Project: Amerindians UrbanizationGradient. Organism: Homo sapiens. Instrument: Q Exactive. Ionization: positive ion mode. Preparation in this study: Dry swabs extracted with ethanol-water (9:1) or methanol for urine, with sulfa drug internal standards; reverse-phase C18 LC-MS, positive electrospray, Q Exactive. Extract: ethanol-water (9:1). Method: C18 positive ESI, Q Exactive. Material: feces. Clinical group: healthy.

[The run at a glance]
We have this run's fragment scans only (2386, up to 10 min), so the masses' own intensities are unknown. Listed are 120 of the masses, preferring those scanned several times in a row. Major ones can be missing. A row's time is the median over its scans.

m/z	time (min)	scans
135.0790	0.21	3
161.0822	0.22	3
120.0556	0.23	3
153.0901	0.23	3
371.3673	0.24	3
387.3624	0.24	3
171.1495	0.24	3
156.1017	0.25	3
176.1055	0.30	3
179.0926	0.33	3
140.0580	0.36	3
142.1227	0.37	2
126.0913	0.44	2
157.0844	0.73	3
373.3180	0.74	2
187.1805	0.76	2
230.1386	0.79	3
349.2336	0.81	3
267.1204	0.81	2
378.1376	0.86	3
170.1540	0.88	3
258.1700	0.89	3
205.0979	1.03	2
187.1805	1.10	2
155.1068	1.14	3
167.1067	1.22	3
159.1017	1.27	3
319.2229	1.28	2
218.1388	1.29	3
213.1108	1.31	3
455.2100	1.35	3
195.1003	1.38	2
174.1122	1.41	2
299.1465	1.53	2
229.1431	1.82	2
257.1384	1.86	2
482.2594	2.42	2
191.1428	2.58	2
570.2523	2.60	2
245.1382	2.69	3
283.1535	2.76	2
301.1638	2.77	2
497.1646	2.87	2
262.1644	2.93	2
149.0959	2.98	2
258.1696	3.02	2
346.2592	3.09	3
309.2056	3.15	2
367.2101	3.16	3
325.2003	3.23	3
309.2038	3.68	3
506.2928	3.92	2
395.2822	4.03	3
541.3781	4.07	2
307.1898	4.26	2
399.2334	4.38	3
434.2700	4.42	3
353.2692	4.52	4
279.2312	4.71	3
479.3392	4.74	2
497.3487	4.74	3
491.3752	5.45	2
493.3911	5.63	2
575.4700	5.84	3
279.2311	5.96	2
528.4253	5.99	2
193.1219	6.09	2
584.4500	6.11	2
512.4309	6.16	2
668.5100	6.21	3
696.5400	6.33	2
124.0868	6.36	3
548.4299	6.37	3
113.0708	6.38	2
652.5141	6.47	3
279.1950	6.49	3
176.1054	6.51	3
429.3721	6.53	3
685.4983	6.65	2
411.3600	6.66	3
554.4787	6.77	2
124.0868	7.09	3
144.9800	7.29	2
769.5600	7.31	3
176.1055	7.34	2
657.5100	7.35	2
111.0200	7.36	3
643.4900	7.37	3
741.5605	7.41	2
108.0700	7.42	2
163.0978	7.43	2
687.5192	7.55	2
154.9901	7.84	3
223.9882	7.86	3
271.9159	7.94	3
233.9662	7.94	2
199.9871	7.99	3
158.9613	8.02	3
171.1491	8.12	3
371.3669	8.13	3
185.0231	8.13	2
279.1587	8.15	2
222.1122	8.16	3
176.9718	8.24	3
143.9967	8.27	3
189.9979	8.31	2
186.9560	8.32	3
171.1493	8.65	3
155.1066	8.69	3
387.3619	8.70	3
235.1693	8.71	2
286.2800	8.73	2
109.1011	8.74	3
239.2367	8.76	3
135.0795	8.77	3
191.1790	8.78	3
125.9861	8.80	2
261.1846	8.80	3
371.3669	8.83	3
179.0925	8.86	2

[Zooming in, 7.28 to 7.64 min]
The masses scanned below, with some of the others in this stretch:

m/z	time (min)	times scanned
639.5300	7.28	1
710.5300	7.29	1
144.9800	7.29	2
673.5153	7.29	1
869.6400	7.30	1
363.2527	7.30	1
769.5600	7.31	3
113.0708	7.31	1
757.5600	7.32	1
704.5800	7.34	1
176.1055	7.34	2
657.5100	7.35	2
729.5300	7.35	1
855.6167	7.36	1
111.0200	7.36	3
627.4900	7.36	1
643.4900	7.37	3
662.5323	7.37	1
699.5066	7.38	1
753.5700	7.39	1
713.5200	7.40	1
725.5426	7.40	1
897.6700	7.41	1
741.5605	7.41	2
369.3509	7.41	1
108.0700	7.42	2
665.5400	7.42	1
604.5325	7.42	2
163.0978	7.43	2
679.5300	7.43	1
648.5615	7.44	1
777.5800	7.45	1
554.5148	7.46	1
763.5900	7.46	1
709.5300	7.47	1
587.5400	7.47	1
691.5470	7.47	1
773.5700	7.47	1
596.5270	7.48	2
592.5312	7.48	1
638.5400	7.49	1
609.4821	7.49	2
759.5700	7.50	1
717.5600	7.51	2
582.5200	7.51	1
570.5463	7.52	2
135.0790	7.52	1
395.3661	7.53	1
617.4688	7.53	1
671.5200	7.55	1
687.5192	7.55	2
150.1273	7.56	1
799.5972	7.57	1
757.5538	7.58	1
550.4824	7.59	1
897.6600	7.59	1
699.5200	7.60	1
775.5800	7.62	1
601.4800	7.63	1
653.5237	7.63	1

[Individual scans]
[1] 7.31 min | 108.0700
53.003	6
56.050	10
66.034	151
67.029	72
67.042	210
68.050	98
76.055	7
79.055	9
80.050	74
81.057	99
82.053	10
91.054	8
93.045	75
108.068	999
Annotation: Low-mass fragments fit 93.045 C5H5N2+, 80.050 C5H6N+, 68.050 C4H6N+, 67.029 C3H3N2+, 66.034 C4H4N+.

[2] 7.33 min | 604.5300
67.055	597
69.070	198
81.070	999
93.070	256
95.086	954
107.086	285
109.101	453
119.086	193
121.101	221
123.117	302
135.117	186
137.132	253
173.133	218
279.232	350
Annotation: Ion C38H70NO4+, likely [M+NH4]+ of C38H66O4; structure open. Confidence 0.97.
Fragment ions: m/z 279.232 C18H31O2+ | m/z 173.133 C13H17+ | m/z 137.132 C10H17+ | m/z 123.117 C9H15+ | m/z 119.086 C9H11+ | m/z 109.101 C8H13+ | m/z 107.086 C8H11+ | m/z 95.086 C7H11+ | m/z 93.070 C7H9+ | m/z 81.070 C6H9+ | m/z 69.070 C5H9+ | m/z 67.055 C5H7+

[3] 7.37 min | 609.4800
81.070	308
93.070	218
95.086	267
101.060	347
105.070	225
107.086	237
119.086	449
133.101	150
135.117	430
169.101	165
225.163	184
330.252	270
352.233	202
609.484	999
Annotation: Low-mass fragments fit 169.101 C13H13+, 119.086 C9H11+, 107.086 C8H11+, 105.070 C8H9+, 95.086 C7H11+, 93.070 C7H9+, 81.070 C6H9+.

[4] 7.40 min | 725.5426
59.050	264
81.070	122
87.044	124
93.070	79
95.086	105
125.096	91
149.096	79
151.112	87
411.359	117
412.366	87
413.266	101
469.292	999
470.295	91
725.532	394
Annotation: Tentative composition C40H79NaO7P+. This ion alone may not settle the call.

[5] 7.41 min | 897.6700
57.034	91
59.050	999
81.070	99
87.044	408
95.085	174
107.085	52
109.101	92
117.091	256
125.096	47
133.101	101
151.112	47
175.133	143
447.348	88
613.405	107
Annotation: Low-mass fragments fit 109.101 C8H13+, 107.085 C8H11+, 95.085 C7H11+, 87.044 C4H7O2+, 81.070 C6H9+, 59.050 C3H7O+, 57.034 C3H5O+.

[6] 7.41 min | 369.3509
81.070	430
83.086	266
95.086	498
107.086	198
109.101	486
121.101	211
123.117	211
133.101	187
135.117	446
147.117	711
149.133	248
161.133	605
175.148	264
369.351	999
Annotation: The ion is C27H45+. Confidence 1.00. Likely class: Steroids and steroid derivatives.
Fragment ions: m/z 369.351 C27H45+ precursor | m/z 175.148 C13H19+ | m/z 161.133 C12H17+ | m/z 149.133 C11H17+ | m/z 123.117 C9H15+ | m/z 109.101 C8H13+ | m/z 107.086 C8H11+ | m/z 95.086 C7H11+ | m/z 83.086 C6H11+ | m/z 81.070 C6H9+

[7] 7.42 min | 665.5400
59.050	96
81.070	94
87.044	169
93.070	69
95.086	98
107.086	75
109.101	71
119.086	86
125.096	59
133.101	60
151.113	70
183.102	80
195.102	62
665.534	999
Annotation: Low-mass fragments fit 151.113 C10H15O+, 119.086 C9H11+, 109.101 C8H13+, 107.086 C8H11+, 95.086 C7H11+, 93.070 C7H9+, 87.044 C4H7O2+, 81.070 C6H9+, 59.050 C3H7O+.

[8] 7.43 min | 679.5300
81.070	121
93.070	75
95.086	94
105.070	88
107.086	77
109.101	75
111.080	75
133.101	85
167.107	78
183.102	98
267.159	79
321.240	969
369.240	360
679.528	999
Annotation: Low-mass fragments fit 109.101 C8H13+, 107.086 C8H11+, 105.070 C8H9+, 95.086 C7H11+, 93.070 C7H9+, 81.070 C6H9+.

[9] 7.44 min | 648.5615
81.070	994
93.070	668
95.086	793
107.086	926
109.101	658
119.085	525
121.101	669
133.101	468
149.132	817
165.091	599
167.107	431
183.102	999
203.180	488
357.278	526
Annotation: Low-mass fragments fit 149.132 C11H17+, 119.085 C9H11+, 109.101 C8H13+, 107.086 C8H11+, 95.086 C7H11+, 93.070 C7H9+, 81.070 C6H9+.

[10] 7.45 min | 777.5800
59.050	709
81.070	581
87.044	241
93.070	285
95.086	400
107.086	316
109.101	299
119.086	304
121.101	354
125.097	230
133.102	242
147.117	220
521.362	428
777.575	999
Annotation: Low-mass fragments fit 119.086 C9H11+, 109.101 C8H13+, 107.086 C8H11+, 95.086 C7H11+, 93.070 C7H9+, 87.044 C4H7O2+, 81.070 C6H9+, 59.050 C3H7O+.

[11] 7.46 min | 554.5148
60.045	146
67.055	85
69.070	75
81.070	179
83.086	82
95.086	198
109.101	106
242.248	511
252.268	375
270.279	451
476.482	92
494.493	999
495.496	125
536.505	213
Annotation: Ion C34H68NO4+, likely [M+H]+ of C34H67NO4; structure open. Confidence 0.82.
Fragment ions: m/z 536.505 C34H66NO3+ | m/z 494.493 C32H64NO2+ | m/z 476.482 C32H62NO+ | m/z 270.279 C17H36NO+ | m/z 252.268 C17H34N+ | m/z 242.248 C15H32NO+ | m/z 109.101 C8H13+ | m/z 95.086 C7H11+ | m/z 83.086 C6H11+ | m/z 81.070 C6H9+ | m/z 69.070 C5H9+ | m/z 67.055 C5H7+ | m/z 60.045 C2H6NO+

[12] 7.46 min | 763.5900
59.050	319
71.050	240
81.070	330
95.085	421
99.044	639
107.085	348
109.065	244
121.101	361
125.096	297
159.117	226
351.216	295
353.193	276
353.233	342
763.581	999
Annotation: Low-mass fragments fit 159.117 C12H15+, 109.065 C7H9O+, 107.085 C8H11+, 95.085 C7H11+, 81.070 C6H9+, 71.050 C4H7O+, 59.050 C3H7O+.

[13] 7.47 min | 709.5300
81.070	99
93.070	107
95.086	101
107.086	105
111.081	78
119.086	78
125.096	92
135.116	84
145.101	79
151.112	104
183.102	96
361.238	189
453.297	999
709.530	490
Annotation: Low-mass fragments fit 119.086 C9H11+, 107.086 C8H11+, 95.086 C7H11+, 93.070 C7H9+, 81.070 C6H9+. Ranked ion formulas (unconfirmed): C43H75NaO4P+ 0.13.

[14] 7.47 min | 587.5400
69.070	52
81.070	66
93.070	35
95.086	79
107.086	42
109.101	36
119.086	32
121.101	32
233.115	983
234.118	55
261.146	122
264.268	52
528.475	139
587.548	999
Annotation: Low-mass fragments fit 95.086 C7H11+, 81.070 C6H9+, 69.070 C5H9+.

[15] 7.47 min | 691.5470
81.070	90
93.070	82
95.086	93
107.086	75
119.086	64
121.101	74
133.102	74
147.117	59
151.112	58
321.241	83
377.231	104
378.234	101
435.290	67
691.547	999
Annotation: Tentative composition C40H76NaO7+. A better scan would help confirm this. Confidence 0.78.
Fragment ions: m/z 691.547 C40H76NaO7+ precursor | m/z 151.112 C10H15O+ | m/z 119.086 C9H11+ | m/z 107.086 C8H11+ | m/z 95.086 C7H11+ | m/z 93.070 C7H9+ | m/z 81.070 C6H9+

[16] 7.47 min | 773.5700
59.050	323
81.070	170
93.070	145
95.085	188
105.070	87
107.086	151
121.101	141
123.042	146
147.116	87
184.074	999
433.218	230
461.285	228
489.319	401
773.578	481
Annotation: Low-mass fragments fit 107.086 C8H11+, 105.070 C8H9+, 95.085 C7H11+, 93.070 C7H9+, 81.070 C6H9+, 59.050 C3H7O+.

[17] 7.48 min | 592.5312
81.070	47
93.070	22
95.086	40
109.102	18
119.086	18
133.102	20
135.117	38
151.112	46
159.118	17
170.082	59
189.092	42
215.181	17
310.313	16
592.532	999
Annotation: Tentative composition C35H71NNaO4+. This ion alone may not settle the call. Confidence 0.56.
Fragment ions: m/z 592.532 C35H71NNaO4+ precursor | m/z 215.181 C16H23+ | m/z 159.118 C12H15+ | m/z 151.112 C10H15O+ | m/z 119.086 C9H11+ | m/z 109.102 C8H13+ | m/z 95.086 C7H11+ | m/z 93.070 C7H9+ | m/z 81.070 C6H9+

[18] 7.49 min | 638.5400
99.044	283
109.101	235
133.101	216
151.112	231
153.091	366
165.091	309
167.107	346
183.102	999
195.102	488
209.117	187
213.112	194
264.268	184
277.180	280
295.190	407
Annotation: Low-mass fragments fit 109.101 C8H13+.

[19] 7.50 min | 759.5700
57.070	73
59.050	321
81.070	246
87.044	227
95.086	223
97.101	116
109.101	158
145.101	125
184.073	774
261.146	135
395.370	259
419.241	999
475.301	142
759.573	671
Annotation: Low-mass fragments fit 109.101 C8H13+, 97.101 C7H13+, 95.086 C7H11+, 87.044 C4H7O2+, 81.070 C6H9+, 59.050 C3H7O+, 57.070 C4H9+.

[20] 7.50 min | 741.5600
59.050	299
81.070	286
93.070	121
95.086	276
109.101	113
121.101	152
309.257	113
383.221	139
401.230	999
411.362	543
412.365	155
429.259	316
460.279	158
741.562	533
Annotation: Low-mass fragments fit 109.101 C8H13+, 95.086 C7H11+, 93.070 C7H9+, 81.070 C6H9+, 59.050 C3H7O+.

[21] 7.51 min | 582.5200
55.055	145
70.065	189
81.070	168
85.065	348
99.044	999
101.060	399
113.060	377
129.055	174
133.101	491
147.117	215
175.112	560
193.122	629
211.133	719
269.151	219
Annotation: Low-mass fragments fit 81.070 C6H9+, 70.065 C4H8N+, 55.055 C4H7+. Ranked ion formulas (unconfirmed): C34H68N3O4+ 0.15.

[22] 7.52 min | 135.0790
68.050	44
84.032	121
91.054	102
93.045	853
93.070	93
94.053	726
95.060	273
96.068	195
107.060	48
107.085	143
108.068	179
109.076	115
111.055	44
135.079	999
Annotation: Mass differences fit HCN to 108.068, CO to 107.085, C2H2O to 93.070. Low-mass fragments fit 107.085 C8H11+, 107.060 C6H7N2+, 95.060 C5H7N2+, 93.070 C7H9+, 93.045 C5H5N2+, 91.054 C7H7+, 68.050 C4H6N+.

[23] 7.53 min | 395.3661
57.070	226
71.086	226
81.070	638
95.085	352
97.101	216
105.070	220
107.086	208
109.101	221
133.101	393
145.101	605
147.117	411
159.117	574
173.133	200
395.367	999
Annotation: Low-mass fragments fit 173.133 C13H17+, 159.117 C12H15+, 109.101 C8H13+, 107.086 C8H11+, 105.070 C8H9+, 97.101 C7H13+, 95.085 C7H11+, 81.070 C6H9+, 71.086 C5H11+, 57.070 C4H9+.

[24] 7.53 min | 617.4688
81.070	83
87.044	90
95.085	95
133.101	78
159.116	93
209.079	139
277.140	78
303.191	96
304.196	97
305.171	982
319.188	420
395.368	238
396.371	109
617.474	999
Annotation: Low-mass fragments fit 159.116 C12H15+, 95.085 C7H11+, 87.044 C4H7O2+, 81.070 C6H9+.

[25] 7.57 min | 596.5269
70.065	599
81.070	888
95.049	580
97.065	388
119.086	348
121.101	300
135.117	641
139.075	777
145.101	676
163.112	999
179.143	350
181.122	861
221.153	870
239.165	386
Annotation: Low-mass fragments fit 119.086 C9H11+, 81.070 C6H9+, 70.065 C4H8N+. Ranked ion formulas (unconfirmed): C36H70NO5+ 0.47.

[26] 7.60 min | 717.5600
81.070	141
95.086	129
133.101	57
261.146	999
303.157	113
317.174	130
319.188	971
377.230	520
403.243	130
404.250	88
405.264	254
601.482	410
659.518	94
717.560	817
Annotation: Low-mass fragments fit 95.086 C7H11+, 81.070 C6H9+.

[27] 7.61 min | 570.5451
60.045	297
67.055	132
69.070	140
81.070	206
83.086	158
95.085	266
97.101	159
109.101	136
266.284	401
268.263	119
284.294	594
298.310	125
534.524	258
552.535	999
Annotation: Ion C35H72NO4+, likely [M+H]+ of C35H71NO4; structure open. Confidence 0.99. Likely class: Sphingolipids.
Fragment ions: m/z 552.535 C35H70NO3+ | m/z 534.524 C35H68NO2+ | m/z 298.310 C19H40NO+ | m/z 284.294 C18H38NO+ | m/z 268.263 C17H34NO+ | m/z 266.284 C18H36N+ | m/z 109.101 C8H13+ | m/z 97.101 C7H13+ | m/z 95.085 C7H11+ | m/z 83.086 C6H11+ | m/z 81.070 C6H9+ | m/z 69.070 C5H9+ | m/z 67.055 C5H7+ | m/z 60.045 C2H6NO+

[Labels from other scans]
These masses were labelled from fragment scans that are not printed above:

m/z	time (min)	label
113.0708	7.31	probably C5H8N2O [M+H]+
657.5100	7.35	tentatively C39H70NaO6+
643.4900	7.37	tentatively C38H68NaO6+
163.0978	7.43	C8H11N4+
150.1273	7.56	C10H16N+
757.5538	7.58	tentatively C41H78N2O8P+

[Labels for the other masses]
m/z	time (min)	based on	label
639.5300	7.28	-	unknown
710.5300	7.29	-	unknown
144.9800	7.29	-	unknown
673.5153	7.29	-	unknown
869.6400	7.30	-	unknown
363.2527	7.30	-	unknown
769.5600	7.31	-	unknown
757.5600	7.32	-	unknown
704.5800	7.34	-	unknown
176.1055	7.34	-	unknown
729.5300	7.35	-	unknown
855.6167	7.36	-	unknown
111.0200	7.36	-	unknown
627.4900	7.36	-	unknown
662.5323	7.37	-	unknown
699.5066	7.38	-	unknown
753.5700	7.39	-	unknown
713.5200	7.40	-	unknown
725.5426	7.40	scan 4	tentatively C40H79NaO7P+
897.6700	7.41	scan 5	unknown
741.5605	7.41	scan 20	unknown
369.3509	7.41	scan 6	C27H45+
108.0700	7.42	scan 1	unknown
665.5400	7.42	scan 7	unknown
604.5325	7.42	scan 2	probably C38H66O4 [M+NH4]+
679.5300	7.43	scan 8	unknown
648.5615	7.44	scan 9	unknown
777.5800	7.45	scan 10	unknown
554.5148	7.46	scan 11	probably C34H67NO4 [M+H]+
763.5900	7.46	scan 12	unknown
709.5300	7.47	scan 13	unknown
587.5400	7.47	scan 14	unknown
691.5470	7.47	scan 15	tentatively C40H76NaO7+
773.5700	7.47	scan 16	unknown
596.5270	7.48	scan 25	unknown
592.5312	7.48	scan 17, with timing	probably [M+Na]+ of the molecule that gives 570.5463 (C35H71NO4)
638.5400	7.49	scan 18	unknown
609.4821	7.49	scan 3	unknown
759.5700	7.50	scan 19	unknown
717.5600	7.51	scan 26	unknown
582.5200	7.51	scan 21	unknown
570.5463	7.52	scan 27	probably C35H71NO4 [M+H]+
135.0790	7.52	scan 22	unknown
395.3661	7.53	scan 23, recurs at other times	unknown (perhaps background, or a peak's tail)
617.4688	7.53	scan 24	unknown
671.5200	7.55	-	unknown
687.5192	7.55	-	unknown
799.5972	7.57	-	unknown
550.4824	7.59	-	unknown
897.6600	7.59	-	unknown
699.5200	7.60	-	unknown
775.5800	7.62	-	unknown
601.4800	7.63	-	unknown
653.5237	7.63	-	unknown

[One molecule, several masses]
- At 7.52 min, 2 masses probably come from one molecule, C35H71NO4: 570.5463 [M+H]+ and 592.5312 [M+Na]+.